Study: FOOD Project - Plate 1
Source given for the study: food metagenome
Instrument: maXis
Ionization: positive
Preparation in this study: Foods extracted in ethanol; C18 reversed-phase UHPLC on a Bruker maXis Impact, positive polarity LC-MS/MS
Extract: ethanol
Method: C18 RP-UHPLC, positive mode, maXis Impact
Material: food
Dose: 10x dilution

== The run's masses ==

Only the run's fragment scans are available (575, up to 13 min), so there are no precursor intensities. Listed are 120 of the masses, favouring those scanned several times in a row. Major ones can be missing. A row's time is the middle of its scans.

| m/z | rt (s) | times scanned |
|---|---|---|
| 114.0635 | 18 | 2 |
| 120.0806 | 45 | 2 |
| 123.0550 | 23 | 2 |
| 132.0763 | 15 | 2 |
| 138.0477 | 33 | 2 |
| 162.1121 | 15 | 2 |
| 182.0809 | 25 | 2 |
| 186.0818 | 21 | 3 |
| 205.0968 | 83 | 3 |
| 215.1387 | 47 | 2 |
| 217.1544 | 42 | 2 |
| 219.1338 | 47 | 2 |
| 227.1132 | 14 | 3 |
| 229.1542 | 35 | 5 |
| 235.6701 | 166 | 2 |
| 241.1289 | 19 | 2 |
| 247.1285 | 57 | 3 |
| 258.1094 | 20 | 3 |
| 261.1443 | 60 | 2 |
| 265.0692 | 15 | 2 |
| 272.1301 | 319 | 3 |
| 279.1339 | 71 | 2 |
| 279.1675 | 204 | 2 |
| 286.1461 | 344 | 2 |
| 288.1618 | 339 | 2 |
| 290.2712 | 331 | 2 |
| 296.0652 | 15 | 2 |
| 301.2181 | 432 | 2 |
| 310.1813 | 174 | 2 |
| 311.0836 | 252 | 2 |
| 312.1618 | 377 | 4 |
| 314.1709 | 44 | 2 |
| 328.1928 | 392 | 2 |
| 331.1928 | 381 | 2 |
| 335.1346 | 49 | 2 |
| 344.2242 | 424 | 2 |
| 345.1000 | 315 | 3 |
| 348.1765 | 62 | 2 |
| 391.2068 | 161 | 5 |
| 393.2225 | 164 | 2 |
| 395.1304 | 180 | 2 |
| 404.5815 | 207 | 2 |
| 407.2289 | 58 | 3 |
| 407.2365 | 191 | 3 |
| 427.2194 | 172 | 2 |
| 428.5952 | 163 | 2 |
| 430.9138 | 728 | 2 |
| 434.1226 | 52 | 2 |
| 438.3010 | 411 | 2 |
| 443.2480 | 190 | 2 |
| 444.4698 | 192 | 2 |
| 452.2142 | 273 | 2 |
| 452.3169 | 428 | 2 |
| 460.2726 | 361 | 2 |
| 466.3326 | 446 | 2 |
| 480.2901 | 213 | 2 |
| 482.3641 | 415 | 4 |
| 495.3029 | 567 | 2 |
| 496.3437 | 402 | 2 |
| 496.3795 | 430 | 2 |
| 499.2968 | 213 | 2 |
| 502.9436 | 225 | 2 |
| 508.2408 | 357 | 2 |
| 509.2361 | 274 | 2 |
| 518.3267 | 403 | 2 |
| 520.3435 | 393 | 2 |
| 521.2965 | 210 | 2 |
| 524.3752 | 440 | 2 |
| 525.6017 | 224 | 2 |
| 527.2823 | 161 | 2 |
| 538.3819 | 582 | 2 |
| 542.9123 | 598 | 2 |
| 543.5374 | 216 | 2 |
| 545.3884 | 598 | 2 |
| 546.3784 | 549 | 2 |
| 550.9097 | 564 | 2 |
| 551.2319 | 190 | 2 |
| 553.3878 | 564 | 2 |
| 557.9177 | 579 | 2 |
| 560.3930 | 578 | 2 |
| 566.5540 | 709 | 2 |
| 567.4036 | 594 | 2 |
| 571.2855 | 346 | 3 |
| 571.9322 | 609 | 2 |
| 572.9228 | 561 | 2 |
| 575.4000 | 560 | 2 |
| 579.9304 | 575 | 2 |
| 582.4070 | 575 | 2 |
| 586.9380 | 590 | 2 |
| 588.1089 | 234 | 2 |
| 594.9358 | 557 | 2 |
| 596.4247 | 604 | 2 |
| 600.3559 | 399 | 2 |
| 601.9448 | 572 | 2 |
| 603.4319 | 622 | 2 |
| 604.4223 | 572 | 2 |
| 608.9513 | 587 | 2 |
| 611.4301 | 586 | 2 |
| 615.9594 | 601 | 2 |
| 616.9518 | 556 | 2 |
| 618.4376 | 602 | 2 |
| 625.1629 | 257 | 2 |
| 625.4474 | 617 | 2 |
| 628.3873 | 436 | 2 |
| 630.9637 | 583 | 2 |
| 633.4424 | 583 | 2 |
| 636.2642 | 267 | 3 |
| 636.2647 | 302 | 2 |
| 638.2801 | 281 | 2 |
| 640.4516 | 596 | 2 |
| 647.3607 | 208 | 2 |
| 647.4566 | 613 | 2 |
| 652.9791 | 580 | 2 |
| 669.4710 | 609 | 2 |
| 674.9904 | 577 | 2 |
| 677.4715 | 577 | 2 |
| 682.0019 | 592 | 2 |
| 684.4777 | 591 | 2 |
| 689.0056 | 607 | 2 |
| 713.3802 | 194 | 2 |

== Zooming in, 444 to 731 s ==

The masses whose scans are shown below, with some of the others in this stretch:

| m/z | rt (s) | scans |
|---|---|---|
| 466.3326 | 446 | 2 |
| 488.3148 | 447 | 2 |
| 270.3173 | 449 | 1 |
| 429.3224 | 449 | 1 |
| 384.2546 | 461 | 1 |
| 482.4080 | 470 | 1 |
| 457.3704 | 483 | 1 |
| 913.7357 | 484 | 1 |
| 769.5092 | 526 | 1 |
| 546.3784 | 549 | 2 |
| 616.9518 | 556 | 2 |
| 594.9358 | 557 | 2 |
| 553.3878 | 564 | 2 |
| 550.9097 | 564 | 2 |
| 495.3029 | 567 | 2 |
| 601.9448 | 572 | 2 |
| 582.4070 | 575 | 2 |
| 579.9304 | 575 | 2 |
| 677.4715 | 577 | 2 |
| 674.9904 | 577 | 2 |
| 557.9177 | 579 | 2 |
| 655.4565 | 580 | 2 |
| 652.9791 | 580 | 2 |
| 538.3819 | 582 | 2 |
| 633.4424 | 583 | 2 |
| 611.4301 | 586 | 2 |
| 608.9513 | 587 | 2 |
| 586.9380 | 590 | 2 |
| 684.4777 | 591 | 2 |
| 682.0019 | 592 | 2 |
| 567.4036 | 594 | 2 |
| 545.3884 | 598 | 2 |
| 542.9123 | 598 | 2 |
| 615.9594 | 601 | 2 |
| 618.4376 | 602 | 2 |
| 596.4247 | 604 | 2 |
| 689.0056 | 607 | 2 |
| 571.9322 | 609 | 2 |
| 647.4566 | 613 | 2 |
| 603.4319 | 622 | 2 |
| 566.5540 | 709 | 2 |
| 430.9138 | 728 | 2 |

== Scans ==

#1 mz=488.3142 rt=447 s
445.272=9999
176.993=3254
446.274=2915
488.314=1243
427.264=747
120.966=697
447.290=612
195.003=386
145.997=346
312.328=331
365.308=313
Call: Likely the lipid LPE O-18:1 (C23H48NO6P, [M+Na]+). Confidence 0.72.
Assigned peaks:
- 176.993: C3H7NaO5P+
- 445.272: C21H43NaO6P+ loss of C2H5N
- 488.314: C23H48NNaO6P+ precursor

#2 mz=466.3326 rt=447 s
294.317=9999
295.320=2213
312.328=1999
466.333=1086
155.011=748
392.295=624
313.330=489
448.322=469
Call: Comes out with scan 1, and the two masses fit one molecule, C23H48NO6P, as [M+Na]+ there and [M+H]+ here. The ion is then C23H49NO6P+.
Structure candidates for C23H48NO6P [M+H]+, most likely first:
- 0.09 CCCCCCCCC=CCCCCCCCCNCCOP(=O)(O)OCC(O)CO (in silico)
- 0.91 other
Assigned peaks:
- 155.011: C3H8O5P+
- 294.317: C20H40N+
- 312.328: C20H42NO+
- 392.295: C20H43NO4P+ loss of C3H6O2
- 448.322: C23H47NO5P+ loss of H2O
- 466.333: C23H49NO6P+ precursor

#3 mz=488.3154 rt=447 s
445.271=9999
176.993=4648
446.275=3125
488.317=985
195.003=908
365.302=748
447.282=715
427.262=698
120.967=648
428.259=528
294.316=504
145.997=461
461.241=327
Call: Likely the lipid LPE O-18:1 (C23H48NO6P, [M+Na]+). Confidence 0.72.
Assigned peaks:
- 176.993: C3H7NaO5P+
- 195.003: C3H9NaO6P+
- 294.316: C20H40N+
- 365.302: C21H42NaO3+
- 427.262: C21H41NaO5P+ loss of C2H7NO
- 428.259: C20H40NNaO5P+ loss of C3H8O
- 445.271: C21H43NaO6P+ loss of C2H5N
- 488.317: C23H48NNaO6P+ precursor

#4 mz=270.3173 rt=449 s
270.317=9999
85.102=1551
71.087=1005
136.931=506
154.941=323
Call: Ion formula C18H40N+; adduct and structure open. Confidence 1.00. Class: Organonitrogen compounds.
Assigned peaks:
- 71.087: C5H11+
- 85.102: C6H13+
- 270.317: C18H40N+ precursor

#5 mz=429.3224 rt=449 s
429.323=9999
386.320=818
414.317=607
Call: Ion formula C22H46NaO6+; adduct and structure open. This ion alone may not settle the call.

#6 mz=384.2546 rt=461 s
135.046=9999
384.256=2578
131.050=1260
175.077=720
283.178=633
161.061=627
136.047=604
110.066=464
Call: Ion formula C24H34NO3+; adduct and structure open. Confidence 1.00.
Assigned peaks:
- 131.050: C9H7O+
- 135.046: C8H7O2+
- 161.061: C10H9O2+
- 175.077: C11H11O2+
- 384.256: C24H34NO3+ precursor

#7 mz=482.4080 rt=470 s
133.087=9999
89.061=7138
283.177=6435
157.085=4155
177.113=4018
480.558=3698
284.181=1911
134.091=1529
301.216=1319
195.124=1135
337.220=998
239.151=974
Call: C25H56NO7+; most likely C25H52O7 as [M+NH4]+. No structure assigned. Confidence 0.94.
Structure candidates for C25H52O7 [M+NH4]+, most likely first:
- 0.50 CCCCCCCCCCCCCOCCOCCOCCOCCOCCOCCO
- 0.50 other
Assigned peaks:
- 195.124: C8H19O5+
- 239.151: C10H23O6+
- 283.177: C12H27O7+

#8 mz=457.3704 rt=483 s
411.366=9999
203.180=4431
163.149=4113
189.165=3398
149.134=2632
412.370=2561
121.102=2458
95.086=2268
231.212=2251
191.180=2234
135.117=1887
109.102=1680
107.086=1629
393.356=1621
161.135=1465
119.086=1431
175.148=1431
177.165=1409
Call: C30H49O3+; most likely C30H48O3 as [M+H]+. No structure assigned. Confidence 0.95.
Assigned peaks:
- 95.086: C7H11+
- 107.086: C8H11+
- 109.102: C8H13+
- 119.086: C9H11+
- 121.102: C9H13+
- 135.117: C10H15+
- 149.134: C11H17+
- 163.149: C12H19+
- 175.148: C13H19+
- 177.165: C13H21+
- 189.165: C14H21+
- 191.180: C14H23+
- 203.180: C15H23+
- 231.212: C17H27+
- 393.356: C29H45+ loss of CH2O2 + H2O
- 411.366: C29H47O+ loss of CH2O2

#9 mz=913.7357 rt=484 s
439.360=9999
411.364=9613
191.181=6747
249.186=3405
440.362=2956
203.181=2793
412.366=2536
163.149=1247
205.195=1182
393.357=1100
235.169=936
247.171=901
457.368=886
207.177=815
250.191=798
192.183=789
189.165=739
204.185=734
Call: Elutes with scan 8, and the two masses fit one molecule, C30H48O3, as [M+H]+ there and [2M+H]+ here. That would make the ion C60H97O6+.
Assigned peaks:
- 163.149: C12H19+
- 189.165: C14H21+
- 191.181: C14H23+
- 203.181: C15H23+
- 205.195: C15H25+
- 207.177: C14H23O+
- 235.169: C15H23O2+
- 247.171: C16H23O2+
- 249.186: C16H25O2+
- 393.357: C29H45+
- 411.364: C29H47O+
- 439.360: C30H47O2+
- 457.368: C30H49O3+

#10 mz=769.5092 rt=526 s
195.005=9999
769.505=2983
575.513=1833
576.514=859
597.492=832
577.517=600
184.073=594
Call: C40H75NaO10P+; most likely C40H75O10P as [M+Na]+. No structure assigned. Confidence 0.86.

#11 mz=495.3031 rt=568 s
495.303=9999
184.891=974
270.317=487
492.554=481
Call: Tentative composition C33H39N2O2+. This scan alone may not settle the call.

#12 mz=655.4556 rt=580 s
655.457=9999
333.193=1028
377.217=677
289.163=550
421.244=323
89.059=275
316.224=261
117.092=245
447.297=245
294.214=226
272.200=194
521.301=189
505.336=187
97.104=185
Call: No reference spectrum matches. Formula: undetermined. Small ions: 117.092 C6H13O2+, 89.059 C4H9O2+. Possible markers: 89.059 (polyethylene glycol unit).

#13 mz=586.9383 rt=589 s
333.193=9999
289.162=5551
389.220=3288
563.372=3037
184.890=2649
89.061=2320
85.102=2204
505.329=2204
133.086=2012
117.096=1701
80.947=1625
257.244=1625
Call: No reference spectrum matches. Formula: undetermined. Small ions: 89.061 C4H9O2+, 85.102 C6H13+. Possible markers: 89.061 (polyethylene glycol unit).

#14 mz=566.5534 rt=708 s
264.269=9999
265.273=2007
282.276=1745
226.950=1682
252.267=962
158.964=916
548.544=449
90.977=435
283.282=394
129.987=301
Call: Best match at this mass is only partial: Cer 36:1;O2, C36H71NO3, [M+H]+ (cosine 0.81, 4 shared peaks). Formula candidates: C36H72NO3+, score 0.78. If right, neutral C36H71NO3, [M+H]+. Assuming C36H72NO3+: fragment formulas: 548.544 C36H70NO2+, 264.269 C18H34N+.

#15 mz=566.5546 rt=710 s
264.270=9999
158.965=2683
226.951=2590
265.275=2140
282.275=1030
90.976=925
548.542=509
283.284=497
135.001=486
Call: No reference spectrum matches. Formula candidates: C36H72NO3+, score 0.68. If right, neutral C36H71NO3, [M+H]+. Assuming C36H72NO3+: assigned product ions: 548.542 C36H70NO2+, 264.270 C18H34N+.

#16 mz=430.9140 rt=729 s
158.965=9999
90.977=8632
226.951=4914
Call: Likely salt cluster ion. Confidence 0.80.

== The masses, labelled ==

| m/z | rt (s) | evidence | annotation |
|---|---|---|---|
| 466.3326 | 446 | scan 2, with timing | probably [M+H]+ of the molecule that gives 488.3148 (likely LPE O-18:1) |
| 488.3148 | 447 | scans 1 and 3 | likely LPE O-18:1, C23H48NO6P [M+Na]+ |
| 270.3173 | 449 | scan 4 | C18H40N+ |
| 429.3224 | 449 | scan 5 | probably C22H46NaO6+ |
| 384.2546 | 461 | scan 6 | C24H34NO3+ |
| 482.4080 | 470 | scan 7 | probably C25H52O7 [M+NH4]+ |
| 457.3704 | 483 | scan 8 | probably C30H48O3 [M+H]+ |
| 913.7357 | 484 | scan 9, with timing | probably [2M+H]+ of the molecule that gives 457.3704 (C30H48O3) |
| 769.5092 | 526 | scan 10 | probably C40H75O10P [M+Na]+ |
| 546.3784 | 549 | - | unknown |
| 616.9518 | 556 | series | probably a PEG-type polymer or detergent, in a series 44.026 Da apart in neutral mass |
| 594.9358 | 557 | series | probably a PEG-type polymer or detergent, in a series 44.026 Da apart in neutral mass |
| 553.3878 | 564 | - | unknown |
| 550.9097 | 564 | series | probably a PEG-type polymer or detergent, in a series 44.026 Da apart in neutral mass |
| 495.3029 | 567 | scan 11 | tentatively C33H39N2O2+ |
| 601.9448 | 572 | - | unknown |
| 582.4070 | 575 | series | probably a PEG-type polymer or detergent, in a series 44.026 Da apart in neutral mass |
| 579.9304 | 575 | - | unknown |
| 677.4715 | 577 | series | probably a PEG-type polymer or detergent, in a series 44.026 Da apart in neutral mass |
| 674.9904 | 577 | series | probably a PEG-type polymer or detergent, in a series 44.026 Da apart in neutral mass |
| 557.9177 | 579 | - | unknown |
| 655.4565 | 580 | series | probably a PEG-type polymer or detergent, in a series 44.026 Da apart in neutral mass |
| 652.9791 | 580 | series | probably a PEG-type polymer or detergent, in a series 44.026 Da apart in neutral mass |
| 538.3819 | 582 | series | probably a PEG-type polymer or detergent, in a series 44.026 Da apart in neutral mass |
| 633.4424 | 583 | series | probably a PEG-type polymer or detergent, in a series 44.026 Da apart in neutral mass |
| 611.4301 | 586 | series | probably a PEG-type polymer or detergent, in a series 44.026 Da apart in neutral mass |
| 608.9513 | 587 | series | probably a PEG-type polymer or detergent, in a series 44.026 Da apart in neutral mass |
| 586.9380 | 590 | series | probably a PEG-type polymer or detergent, in a series 44.026 Da apart in neutral mass |
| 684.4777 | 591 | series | probably a PEG-type polymer or detergent, in a series 44.026 Da apart in neutral mass |
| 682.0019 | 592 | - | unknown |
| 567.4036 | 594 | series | probably a PEG-type polymer or detergent, in a series 44.026 Da apart in neutral mass |
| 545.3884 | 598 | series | probably a PEG-type polymer or detergent, in a series 44.026 Da apart in neutral mass |
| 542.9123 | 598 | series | probably a PEG-type polymer or detergent, in a series 44.026 Da apart in neutral mass |
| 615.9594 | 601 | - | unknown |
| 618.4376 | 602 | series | probably a PEG-type polymer or detergent, in a series 44.026 Da apart in neutral mass |
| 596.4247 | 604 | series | probably a PEG-type polymer or detergent, in a series 44.026 Da apart in neutral mass |
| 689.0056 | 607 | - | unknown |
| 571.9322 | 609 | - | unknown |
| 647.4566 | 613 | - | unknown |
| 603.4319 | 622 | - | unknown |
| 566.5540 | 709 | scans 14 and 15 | unknown |
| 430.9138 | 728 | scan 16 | probably a salt cluster ion |

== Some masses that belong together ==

- At 447 s, 2 masses probably come from one molecule, likely LPE O-18:1 (C23H48NO6P): 488.3148 [M+Na]+ and 466.3326 [M+H]+.
- At 483 s, 2 masses probably come from one molecule, C30H48O3: 457.3704 [M+H]+ and 913.7357 [2M+H]+.